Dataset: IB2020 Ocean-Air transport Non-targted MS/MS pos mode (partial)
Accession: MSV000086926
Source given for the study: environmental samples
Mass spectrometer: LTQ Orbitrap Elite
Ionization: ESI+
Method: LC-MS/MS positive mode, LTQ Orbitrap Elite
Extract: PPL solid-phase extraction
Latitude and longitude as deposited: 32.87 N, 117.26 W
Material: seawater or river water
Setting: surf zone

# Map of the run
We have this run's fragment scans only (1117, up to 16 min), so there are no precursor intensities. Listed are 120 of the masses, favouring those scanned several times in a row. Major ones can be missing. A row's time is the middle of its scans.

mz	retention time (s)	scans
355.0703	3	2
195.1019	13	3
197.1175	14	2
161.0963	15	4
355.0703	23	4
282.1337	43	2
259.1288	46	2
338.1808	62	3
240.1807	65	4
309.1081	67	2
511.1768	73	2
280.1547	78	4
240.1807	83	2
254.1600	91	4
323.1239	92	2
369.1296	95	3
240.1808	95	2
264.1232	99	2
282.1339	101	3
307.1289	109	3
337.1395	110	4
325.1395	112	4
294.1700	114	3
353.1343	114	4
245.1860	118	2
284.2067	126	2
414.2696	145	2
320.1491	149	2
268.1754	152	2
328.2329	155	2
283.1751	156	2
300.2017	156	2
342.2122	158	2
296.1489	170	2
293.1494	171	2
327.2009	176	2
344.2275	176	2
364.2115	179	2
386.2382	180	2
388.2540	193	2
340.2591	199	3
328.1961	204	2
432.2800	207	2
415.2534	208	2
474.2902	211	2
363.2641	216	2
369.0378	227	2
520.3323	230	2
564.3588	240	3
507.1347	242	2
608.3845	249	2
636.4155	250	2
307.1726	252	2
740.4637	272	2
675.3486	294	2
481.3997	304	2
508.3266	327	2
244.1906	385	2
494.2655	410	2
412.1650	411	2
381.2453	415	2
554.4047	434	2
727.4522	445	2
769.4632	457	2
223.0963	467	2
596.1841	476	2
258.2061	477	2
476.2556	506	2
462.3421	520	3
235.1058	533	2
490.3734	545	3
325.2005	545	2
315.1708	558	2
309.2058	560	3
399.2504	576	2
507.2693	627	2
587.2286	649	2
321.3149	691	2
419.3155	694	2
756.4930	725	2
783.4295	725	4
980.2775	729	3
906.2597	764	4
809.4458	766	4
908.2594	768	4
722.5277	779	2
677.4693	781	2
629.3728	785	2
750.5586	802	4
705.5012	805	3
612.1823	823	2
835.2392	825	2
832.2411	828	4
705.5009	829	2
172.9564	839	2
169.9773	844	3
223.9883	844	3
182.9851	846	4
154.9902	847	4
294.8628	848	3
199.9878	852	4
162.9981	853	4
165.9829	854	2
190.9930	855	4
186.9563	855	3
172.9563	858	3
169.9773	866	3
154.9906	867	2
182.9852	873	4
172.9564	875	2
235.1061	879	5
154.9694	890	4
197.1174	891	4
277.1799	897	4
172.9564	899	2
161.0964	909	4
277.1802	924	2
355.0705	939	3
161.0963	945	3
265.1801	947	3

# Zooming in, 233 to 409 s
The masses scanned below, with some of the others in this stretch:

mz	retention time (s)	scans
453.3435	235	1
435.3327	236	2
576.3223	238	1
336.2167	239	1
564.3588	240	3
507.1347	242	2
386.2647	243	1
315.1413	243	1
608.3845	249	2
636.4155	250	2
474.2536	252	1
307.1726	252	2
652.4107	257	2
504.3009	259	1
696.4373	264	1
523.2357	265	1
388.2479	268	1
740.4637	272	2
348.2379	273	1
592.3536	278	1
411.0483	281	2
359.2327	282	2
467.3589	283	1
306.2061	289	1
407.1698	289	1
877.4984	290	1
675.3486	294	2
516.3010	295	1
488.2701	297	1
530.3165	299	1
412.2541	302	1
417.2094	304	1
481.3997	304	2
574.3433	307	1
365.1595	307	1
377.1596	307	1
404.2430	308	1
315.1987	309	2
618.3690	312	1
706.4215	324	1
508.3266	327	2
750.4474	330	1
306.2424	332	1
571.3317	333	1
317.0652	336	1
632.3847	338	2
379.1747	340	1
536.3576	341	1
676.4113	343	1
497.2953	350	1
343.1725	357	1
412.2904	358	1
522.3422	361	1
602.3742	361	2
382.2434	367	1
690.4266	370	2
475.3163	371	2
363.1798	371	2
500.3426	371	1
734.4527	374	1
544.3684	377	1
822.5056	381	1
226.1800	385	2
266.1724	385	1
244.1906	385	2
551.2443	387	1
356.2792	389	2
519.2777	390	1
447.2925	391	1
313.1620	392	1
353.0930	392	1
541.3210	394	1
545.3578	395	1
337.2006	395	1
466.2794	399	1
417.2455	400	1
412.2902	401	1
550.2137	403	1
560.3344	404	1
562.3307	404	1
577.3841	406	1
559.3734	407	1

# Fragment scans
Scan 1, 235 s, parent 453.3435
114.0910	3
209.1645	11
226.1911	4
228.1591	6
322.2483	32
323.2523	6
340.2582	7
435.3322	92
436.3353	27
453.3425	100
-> Tentatively O=C1CCCCCNC(=O)CCCCCNC(=O)CCCCCNC(=O)CCCCCN1 (C24H44N4O4, [M+H]+).
Fragment ions: 453.3425: precursor; 435.3322: C24H43N4O3+ loss of H2O; 340.2582: C18H34N3O3+; 322.2483: C18H32N3O2+; 228.1591: C12H22NO3+; 209.1645: C12H21N2O+
Candidates for C24H44N4O4 [M+H]+, with the chance of each: O=C1CCCCCNC(=O)CCCCCNC(=O)CCCCCNC(=O)CCCCCN1 (0.65); not listed (0.35)

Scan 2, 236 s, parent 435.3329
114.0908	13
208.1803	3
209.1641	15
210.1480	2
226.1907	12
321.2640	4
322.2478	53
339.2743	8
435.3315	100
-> Comes out with scan 1, and the two masses fit one molecule, C24H44N4O4, as [M+H]+ there and [M+H-H2O]+ here. So this ion is probably C24H43N4O3+.
Fragment ions: 435.3315: precursor; 339.2743: C18H35N4O2+ loss of C6H8O; 322.2478: C18H32N3O2+; 321.2640: C18H33N4O+; 226.1907: C12H24N3O+; 209.1641: C12H21N2O+; 208.1803: C12H22N3+; 114.0908: C6H12NO+

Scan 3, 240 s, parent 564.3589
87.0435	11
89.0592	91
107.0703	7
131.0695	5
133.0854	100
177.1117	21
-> Level 3: C24H50O13 | [M+NH4]+ | dodecaethylene glycol or isomer | OCCOCCOCCOCCOCCOCCOCCOCCOCCOCCOCCOCCO.
Fragment ions: 177.1117: C8H17O4+; 133.0854: C6H13O3+; 131.0695: C6H11O3+; 89.0592: C4H9O2+; 87.0435: C4H7O2+

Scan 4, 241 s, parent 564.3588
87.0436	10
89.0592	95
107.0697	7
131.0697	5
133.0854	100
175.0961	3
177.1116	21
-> C24H50O13, [M+NH4]+: dodecaethylene glycol or an isomer (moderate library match). OCCOCCOCCOCCOCCOCCOCCOCCOCCOCCOCCOCCO.
Fragment ions: 177.1116: C8H17O4+; 175.0961: C8H15O4+; 133.0854: C6H13O3+; 131.0697: C6H11O3+; 89.0592: C4H9O2+; 87.0436: C4H7O2+

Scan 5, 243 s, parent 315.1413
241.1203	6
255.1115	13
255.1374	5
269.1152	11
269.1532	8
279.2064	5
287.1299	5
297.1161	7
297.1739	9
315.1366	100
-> Reads as calcium adduct ion (CaC13H27N2O2S+).

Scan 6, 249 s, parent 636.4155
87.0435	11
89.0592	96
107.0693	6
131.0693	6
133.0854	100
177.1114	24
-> Ion C28H62NO14+, likely [M+NH4]+ of C28H58O14; structure open.
Fragment ions: 177.1114: C8H17O4+; 133.0854: C6H13O3+; 131.0693: C6H11O3+; 107.0693: C4H11O3+; 89.0592: C4H9O2+; 87.0435: C4H7O2+
Candidates for C28H58O14 [M+NH4]+, with the chance of each: CCOCCOCCOCCOCCOCCOCCOCCOCCOCCOCCOCCOCCOCCO (0.19); OCCOCCOCCOCCOCCOCCOCCCCOCCOCCOCCOCCOCCOCCO (in silico) (0.13); not listed (0.68)

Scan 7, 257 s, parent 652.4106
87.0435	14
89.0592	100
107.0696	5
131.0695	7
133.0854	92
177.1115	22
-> Level 3: C28H58O15 | [M+NH4]+ | HO-PEG14-OH or isomer | OCCOCCOCCOCCOCCOCCOCCOCCOCCOCCOCCOCCOCCOCCO.
Fragment ions: 177.1115: C8H17O4+; 133.0854: C6H13O3+; 131.0695: C6H11O3+; 89.0592: C4H9O2+; 87.0435: C4H7O2+

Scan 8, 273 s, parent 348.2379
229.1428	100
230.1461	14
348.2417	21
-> Tentative composition C17H34NO6+.
Fragment ions: 229.1428: C12H21O4+

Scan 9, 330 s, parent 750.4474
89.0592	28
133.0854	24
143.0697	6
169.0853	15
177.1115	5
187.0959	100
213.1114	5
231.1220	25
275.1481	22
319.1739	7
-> Ion C33H68NO17+, likely [M+NH4]+ of C33H64O17; structure open.
Fragment ions: 319.1739: C15H27O7+; 275.1481: C13H23O6+; 231.1220: C11H19O5+; 213.1114: C11H17O4+; 187.0959: C9H15O4+; 177.1115: C8H17O4+; 169.0853: C9H13O3+; 143.0697: C7H11O3+; 133.0854: C6H13O3+; 89.0592: C4H9O2+
Candidates for C33H64O17 [M+NH4]+, with the chance of each: O=C(O)CCCCCC(=O)OCCOCCOCCOCCOCCOCCOCCOCCOCCOCCOCCOCCOCCO (in silico) (0.11); CC(OCCOCCOCCOCCOCCOCCOCCOCCOCCOCCOCCOCCOCCOCCO)=C(C)C(=O)O (0.04); not listed (0.85)

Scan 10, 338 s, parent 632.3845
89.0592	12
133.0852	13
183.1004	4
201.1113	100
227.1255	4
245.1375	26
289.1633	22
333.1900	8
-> Ion C28H58NO14+, likely [M+NH4]+ of C28H54O14; structure open.
Fragment ions: 333.1900: C16H29O7+; 289.1633: C14H25O6+; 245.1375: C12H21O5+; 201.1113: C10H17O4+; 133.0852: C6H13O3+; 89.0592: C4H9O2+
Candidates for C28H54O14 [M+NH4]+, with the chance of each: O=C(CCCCCCC(=O)OCCOCCOCCOCCOCCO)OCCOCCOCCOCCOCCO (in silico) (0.13); O=C(O)CCCCCCC(=O)OCCOCCOCCOCCOCCOCCOCCOCCOCCOCCO (in silico) (0.06); not listed (0.81)

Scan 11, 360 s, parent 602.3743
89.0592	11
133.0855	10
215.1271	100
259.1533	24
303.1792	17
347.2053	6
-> Ion C27H56NO13+, likely [M+NH4]+ of C27H52O13; structure open.
Fragment ions: 303.1792: C15H27O6+; 259.1533: C13H23O5+; 215.1271: C11H19O4+; 133.0855: C6H13O3+; 89.0592: C4H9O2+
Candidates for C27H52O13 [M+NH4]+, with the chance of each: O=C(O)CCCCCCCC(=O)OCCOCCOCCOCCOCCOCCOCCOCCOCCO (in silico) (0.15); O=C(CCCCCCCC(=O)OCCOCCOCCOCCOCCO)OCCOCCOCCOCCO (in silico) (0.07); not listed (0.78)

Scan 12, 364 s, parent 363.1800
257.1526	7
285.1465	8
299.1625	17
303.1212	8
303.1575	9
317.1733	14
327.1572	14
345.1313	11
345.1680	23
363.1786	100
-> Ion C20H27O6+, likely [M+H]+ of C20H26O6; structure open.
Fragment ions: 363.1786: precursor; 345.1680: C20H25O5+ loss of H2O; 327.1572: C20H23O4+ loss of 2 H2O; 317.1733: C19H25O4+ loss of CH2O2; 303.1575: C18H23O4+ loss of C2H4O2; 303.1212: C17H19O5+ loss of C3H8O; 299.1625: C19H23O3+ loss of CH2O2 + H2O; 285.1465: C18H21O3+ loss of C2H6O3; 257.1526: C17H21O2+

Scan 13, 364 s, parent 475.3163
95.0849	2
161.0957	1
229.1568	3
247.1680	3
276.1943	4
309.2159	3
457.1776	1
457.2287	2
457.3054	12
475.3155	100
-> Ion formula C27H43N2O5+; adduct and structure open.
Fragment ions: 475.3155: precursor; 457.3054: C27H41N2O4+ loss of H2O; 309.2159: C17H29N2O3+; 276.1943: C17H26NO2+; 247.1680: C16H23O2+; 161.0957: C11H13O+; 95.0849: C7H11+

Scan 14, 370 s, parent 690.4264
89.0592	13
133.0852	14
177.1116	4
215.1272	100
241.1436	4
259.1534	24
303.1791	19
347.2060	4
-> Ion C31H64NO15+, likely [M+NH4]+ of C31H60O15; structure open.
Fragment ions: 347.2060: C17H31O7+; 303.1791: C15H27O6+; 259.1534: C13H23O5+; 215.1272: C11H19O4+; 133.0852: C6H13O3+; 89.0592: C4H9O2+
Candidates for C31H60O15 [M+NH4]+, with the chance of each: O=C(O)CCCCCCCC(=O)OCCOCCOCCOCCOCCOCCOCCOCCOCCOCCOCCO (in silico) (0.20); not listed (0.80)

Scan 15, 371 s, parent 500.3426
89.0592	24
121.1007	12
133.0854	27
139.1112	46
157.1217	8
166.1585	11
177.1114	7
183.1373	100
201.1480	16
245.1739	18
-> Ion C23H50NO10+, likely [M+NH4]+ of C23H46O10; structure open.
Fragment ions: 245.1739: C13H25O4+; 201.1480: C11H21O3+; 183.1373: C11H19O2+; 177.1114: C8H17O4+; 166.1585: C11H20N+; 157.1217: C9H17O2+; 139.1112: C9H15O+; 133.0854: C6H13O3+; 121.1007: C9H13+; 89.0592: C4H9O2+

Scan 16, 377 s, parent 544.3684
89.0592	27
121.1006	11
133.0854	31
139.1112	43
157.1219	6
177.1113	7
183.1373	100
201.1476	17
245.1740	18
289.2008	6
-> Ion C25H54NO11+, likely [M+NH4]+ of C25H50O11; structure open.
Fragment ions: 289.2008: C15H29O5+; 245.1740: C13H25O4+; 201.1476: C11H21O3+; 183.1373: C11H19O2+; 177.1113: C8H17O4+; 157.1219: C9H17O2+; 139.1112: C9H15O+; 133.0854: C6H13O3+; 121.1006: C9H13+; 89.0592: C4H9O2+

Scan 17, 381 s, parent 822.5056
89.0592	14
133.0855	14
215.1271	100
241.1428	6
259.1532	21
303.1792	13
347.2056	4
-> Ion C37H76NO18+, likely [M+NH4]+ of C37H72O18; structure open.
Fragment ions: 303.1792: C15H27O6+; 259.1532: C13H23O5+; 241.1428: C13H21O4+; 215.1271: C11H19O4+; 133.0855: C6H13O3+; 89.0592: C4H9O2+
Candidates for C37H72O18 [M+NH4]+, with the chance of each: O=C(O)CCCCCCCC(=O)OCCOCCOCCOCCOCCOCCOCCOCCOCCOCCOCCOCCOCCOCCO (in silico) (0.17); not listed (0.83)

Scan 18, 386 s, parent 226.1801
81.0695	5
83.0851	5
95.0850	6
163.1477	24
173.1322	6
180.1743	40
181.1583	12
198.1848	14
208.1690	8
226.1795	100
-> Ion formula C13H24NO2+; adduct and structure open.
Fragment ions: 226.1795: precursor; 208.1690: C13H22NO+ loss of H2O; 198.1848: C12H24NO+ loss of CO; 181.1583: C12H21O+ loss of CH3NO; 180.1743: C12H22N+ loss of CH2O2; 173.1322: C13H17+ loss of 2 H2O + NH3; 163.1477: C12H19+ loss of CH5NO2; 95.0850: C7H11+; 83.0851: C6H11+; 81.0695: C6H9+

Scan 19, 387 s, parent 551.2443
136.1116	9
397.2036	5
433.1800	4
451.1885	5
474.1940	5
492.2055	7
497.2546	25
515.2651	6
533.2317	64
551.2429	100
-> Precursor loses H2O to 533.2317. By mass alone: 136.1116 C9H14N+.

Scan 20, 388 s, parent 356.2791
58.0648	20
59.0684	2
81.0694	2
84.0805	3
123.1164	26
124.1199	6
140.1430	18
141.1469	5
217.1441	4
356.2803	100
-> Ion C20H38NO4+, likely [M+H]+ of C20H37NO4; structure open. Class: Fatty Acyls.
Fragment ions: 356.2803: precursor; 140.1430: C9H18N+; 123.1164: C9H15+; 84.0805: C5H10N+; 81.0694: C6H9+; 58.0648: C3H8N+
Candidates for C20H37NO4 [M+H]+, with the chance of each: COC(=O)CCCCCCCCC(=O)OC1CC(C)(C)NC(C)(C)C1 (in silico) (0.18); CC1(C)CC(OC(=O)CCCCCCCCCC(=O)O)CC(C)(C)N1 (in silico) (0.03); not listed (0.79)

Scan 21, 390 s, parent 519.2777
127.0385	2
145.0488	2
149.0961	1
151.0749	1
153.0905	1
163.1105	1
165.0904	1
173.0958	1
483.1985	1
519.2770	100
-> Ion C23H44NaO11+, likely [M+Na]+ of C23H44O11; structure open. Another ion of the same compound would help confirm this.
Fragment ions: 519.2770: precursor; 173.0958: C12H13O+; 165.0904: C10H13O2+; 163.1105: C11H15O+; 153.0905: C9H13O2+; 151.0749: C9H11O2+; 149.0961: C10H13O+; 145.0488: C6H9O4+; 127.0385: C6H7O3+

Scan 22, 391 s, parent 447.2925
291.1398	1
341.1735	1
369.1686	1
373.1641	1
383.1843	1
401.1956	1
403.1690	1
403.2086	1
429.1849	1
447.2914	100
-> Ion formula C21H44NaO8+; adduct and structure open. Another ion of the same compound would help confirm this.

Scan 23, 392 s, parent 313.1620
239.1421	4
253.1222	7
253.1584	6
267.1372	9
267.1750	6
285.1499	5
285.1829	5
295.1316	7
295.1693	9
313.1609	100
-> Tentative composition C14H26NaO6+. A better scan would help confirm this.

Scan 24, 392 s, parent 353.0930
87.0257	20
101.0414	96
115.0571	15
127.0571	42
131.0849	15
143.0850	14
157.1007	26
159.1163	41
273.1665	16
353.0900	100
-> By mass alone: 157.1007 C12H13+, 143.0850 C11H11+, 131.0849 C10H11+.

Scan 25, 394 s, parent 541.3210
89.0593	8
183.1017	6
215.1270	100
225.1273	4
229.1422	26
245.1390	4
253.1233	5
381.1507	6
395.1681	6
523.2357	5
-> Tentative composition C25H49O12+. Another ion of the same compound would help confirm this.
Fragment ions: 229.1422: C12H21O4+; 225.1273: C16H17O+; 215.1270: C11H19O4+; 183.1017: C10H15O3+; 89.0593: C4H9O2+

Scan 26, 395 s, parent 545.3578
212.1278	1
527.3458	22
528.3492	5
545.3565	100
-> Tentative composition C31H49N2O6+.
Fragment ions: 545.3565: precursor; 527.3458: C31H47N2O5+ loss of H2O

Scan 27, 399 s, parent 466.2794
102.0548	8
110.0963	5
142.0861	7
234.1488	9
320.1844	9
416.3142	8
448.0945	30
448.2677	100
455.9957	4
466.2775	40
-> Tentative composition C25H40NO7+.
Fragment ions: 466.2775: precursor; 448.2677: C25H38NO6+ loss of H2O; 320.1844: C18H26NO4+; 234.1488: C14H20NO2+; 142.0861: C7H12NO2+; 110.0963: C7H12N+; 102.0548: C4H8NO2+

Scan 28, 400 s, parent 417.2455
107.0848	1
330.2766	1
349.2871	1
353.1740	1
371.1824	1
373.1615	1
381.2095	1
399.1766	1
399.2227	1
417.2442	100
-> Ion formula C19H38NaO8+; adduct and structure open. Another ion of the same compound would help confirm this.

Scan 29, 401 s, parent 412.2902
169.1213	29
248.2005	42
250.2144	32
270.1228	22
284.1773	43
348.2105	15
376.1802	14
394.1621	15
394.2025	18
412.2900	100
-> Ion formula C19H42NO8+; adduct and structure open. A better scan would help confirm this.

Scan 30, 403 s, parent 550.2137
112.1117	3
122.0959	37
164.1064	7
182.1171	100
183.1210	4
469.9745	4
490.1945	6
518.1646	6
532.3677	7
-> By mass alone: 164.1064 C10H14NO+, 122.0959 C8H12N+.

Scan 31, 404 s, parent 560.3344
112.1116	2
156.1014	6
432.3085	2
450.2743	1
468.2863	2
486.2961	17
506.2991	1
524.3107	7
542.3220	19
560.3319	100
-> Precursor loses H2O to 542.3220, 2 H2O to 524.3107. Candidate ion formulas, none certain: C28H51NO8P+ 0.69; C33H47NNaO5+ 0.19. If right, neutral C28H50NO8P, [M+H]+. Assuming C28H51NO8P+: assigned ions: 542.3220 C28H49NO7P+, 524.3107 C28H47NO6P+, 486.2961 C25H45NO6P+, 468.2863 C25H43NO5P+, 450.2743 C25H41NO4P+, 432.3085 C26H42NO4+, 156.1014 C8H14NO2+, 112.1116 C7H14N+.

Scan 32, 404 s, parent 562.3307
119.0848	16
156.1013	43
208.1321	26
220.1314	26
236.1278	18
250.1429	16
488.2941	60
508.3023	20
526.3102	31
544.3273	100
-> By mass alone: 156.1013 C8H14NO2+, 119.0848 C9H11+.

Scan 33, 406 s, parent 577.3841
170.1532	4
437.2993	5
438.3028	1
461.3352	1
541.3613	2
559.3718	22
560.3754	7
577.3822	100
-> Tentative composition C32H53N2O7+.
Fragment ions: 577.3822: precursor; 559.3718: C32H51N2O6+ loss of H2O; 541.3613: C32H49N2O5+ loss of 2 H2O; 461.3352: C27H45N2O4+; 437.2993: C24H41N2O5+; 170.1532: C10H20NO+

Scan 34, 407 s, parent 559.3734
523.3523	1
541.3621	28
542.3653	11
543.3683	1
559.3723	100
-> Tentative composition C32H51N2O6+.
Fragment ions: 559.3723: precursor; 541.3621: C32H49N2O5+ loss of H2O; 523.3523: C32H47N2O4+ loss of 2 H2O
Candidates for C32H50N2O6 [M+H]+, with the chance of each: CC1CC(C)CC(C)C(O)C(C#N)=CC=CCC(C2CCCC2C(=O)N2CCOCC2)OC(=O)CC(O)C(C)C1 (0.12); CC1(C)CC(C(CC(=O)O)NC(=O)CON=C2C=C3CCC4C(CCC5(C)C4CCC5(C)O)C3(C)CC2)CCO1 (0.04); not listed (0.84)

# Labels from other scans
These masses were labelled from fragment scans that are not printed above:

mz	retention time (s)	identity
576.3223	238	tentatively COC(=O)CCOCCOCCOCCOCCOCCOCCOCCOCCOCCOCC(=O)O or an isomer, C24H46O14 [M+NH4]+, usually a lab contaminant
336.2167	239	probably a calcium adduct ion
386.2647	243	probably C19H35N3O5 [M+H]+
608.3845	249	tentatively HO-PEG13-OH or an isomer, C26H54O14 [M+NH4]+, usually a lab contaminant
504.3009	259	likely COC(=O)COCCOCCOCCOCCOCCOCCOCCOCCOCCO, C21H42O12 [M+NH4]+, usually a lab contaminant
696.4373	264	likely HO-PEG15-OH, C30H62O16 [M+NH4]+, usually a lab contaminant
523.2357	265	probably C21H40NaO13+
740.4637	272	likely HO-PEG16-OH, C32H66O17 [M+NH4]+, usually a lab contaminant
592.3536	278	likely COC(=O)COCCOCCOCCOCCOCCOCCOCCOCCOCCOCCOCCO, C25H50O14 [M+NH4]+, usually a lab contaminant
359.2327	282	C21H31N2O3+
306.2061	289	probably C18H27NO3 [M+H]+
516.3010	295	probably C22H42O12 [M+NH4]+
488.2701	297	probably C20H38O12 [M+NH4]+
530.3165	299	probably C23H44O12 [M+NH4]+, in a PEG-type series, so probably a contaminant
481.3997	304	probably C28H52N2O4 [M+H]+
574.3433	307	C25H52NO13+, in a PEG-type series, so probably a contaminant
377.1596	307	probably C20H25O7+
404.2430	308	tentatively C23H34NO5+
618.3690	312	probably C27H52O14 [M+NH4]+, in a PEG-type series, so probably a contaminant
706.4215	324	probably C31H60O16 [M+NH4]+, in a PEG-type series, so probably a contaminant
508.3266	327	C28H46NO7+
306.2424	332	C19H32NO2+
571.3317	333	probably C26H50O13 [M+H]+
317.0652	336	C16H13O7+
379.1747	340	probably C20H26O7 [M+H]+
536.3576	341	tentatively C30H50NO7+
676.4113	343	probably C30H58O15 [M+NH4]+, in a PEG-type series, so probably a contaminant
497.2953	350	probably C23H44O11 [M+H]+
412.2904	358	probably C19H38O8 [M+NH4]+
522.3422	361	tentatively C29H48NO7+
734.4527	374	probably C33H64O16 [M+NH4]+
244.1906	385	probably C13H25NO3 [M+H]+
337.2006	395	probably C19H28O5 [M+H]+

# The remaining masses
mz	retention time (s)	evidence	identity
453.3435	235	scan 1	tentatively O=C1CCCCCNC(=O)CCCCCNC(=O)CCCCCNC(=O)CCCCCN1, C24H44N4O4 [M+H]+, usually a lab contaminant
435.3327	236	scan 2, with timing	probably [M+H-H2O]+ of the molecule that gives 453.3435 (tentatively O=C1CCCCCNC(=O)CCCCCNC(=O)CCCCCNC(=O)CCCCCN1), usually a lab contaminant
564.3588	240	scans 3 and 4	tentatively dodecaethylene glycol or an isomer, C24H50O13 [M+NH4]+, usually a lab contaminant
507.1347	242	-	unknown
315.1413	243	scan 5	probably a calcium adduct ion
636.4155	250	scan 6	probably C28H58O14 [M+NH4]+, in a PEG-type series, so probably a contaminant
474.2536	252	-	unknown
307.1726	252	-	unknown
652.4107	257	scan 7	tentatively HO-PEG14-OH or an isomer, C28H58O15 [M+NH4]+, usually a lab contaminant
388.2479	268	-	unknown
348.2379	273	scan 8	tentatively C17H34NO6+
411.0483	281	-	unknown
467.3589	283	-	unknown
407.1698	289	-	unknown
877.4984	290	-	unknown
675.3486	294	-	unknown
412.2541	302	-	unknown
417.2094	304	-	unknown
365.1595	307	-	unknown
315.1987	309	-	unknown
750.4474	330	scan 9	probably C33H64O17 [M+NH4]+, in a PEG-type series, so probably a contaminant
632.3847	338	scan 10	probably C28H54O14 [M+NH4]+, in a PEG-type series, so probably a contaminant
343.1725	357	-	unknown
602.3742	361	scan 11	probably C27H52O13 [M+NH4]+
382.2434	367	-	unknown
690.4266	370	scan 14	probably C31H60O15 [M+NH4]+
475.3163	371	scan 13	C27H43N2O5+
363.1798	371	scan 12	probably C20H26O6 [M+H]+
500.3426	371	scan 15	probably C23H46O10 [M+NH4]+
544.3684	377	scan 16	probably C25H50O11 [M+NH4]+
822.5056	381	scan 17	probably C37H72O18 [M+NH4]+
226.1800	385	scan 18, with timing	probably [M+H-H2O]+ of the molecule that gives 244.1906 (C13H25NO3)
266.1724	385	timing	probably [M+Na]+ of the molecule that gives 244.1906 (C13H25NO3)
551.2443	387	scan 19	unknown
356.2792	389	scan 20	probably C20H37NO4 [M+H]+
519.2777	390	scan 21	probably C23H44O11 [M+Na]+
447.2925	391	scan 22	probably C21H44NaO8+
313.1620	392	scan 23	tentatively C14H26NaO6+
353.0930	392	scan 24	unknown
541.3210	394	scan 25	tentatively C25H49O12+
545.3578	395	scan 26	tentatively C31H49N2O6+
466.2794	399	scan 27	tentatively C25H40NO7+
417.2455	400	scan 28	probably C19H38NaO8+
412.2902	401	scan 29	probably C19H42NO8+
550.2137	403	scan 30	unknown
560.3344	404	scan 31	unknown
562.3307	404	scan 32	unknown
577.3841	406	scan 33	tentatively C32H53N2O7+
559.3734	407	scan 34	tentatively C32H51N2O6+

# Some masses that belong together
- At 235 s, 2 masses probably come from one molecule, tentatively O=C1CCCCCNC(=O)CCCCCNC(=O)CCCCCNC(=O)CCCCCN1 (C24H44N4O4), usually a lab contaminant: 453.3435 [M+H]+ and 435.3327 [M+H-H2O]+.
- At 385 s, 3 masses probably come from one molecule, C13H25NO3: 244.1906 [M+H]+, 266.1724 [M+Na]+ and 226.1800 [M+H-H2O]+.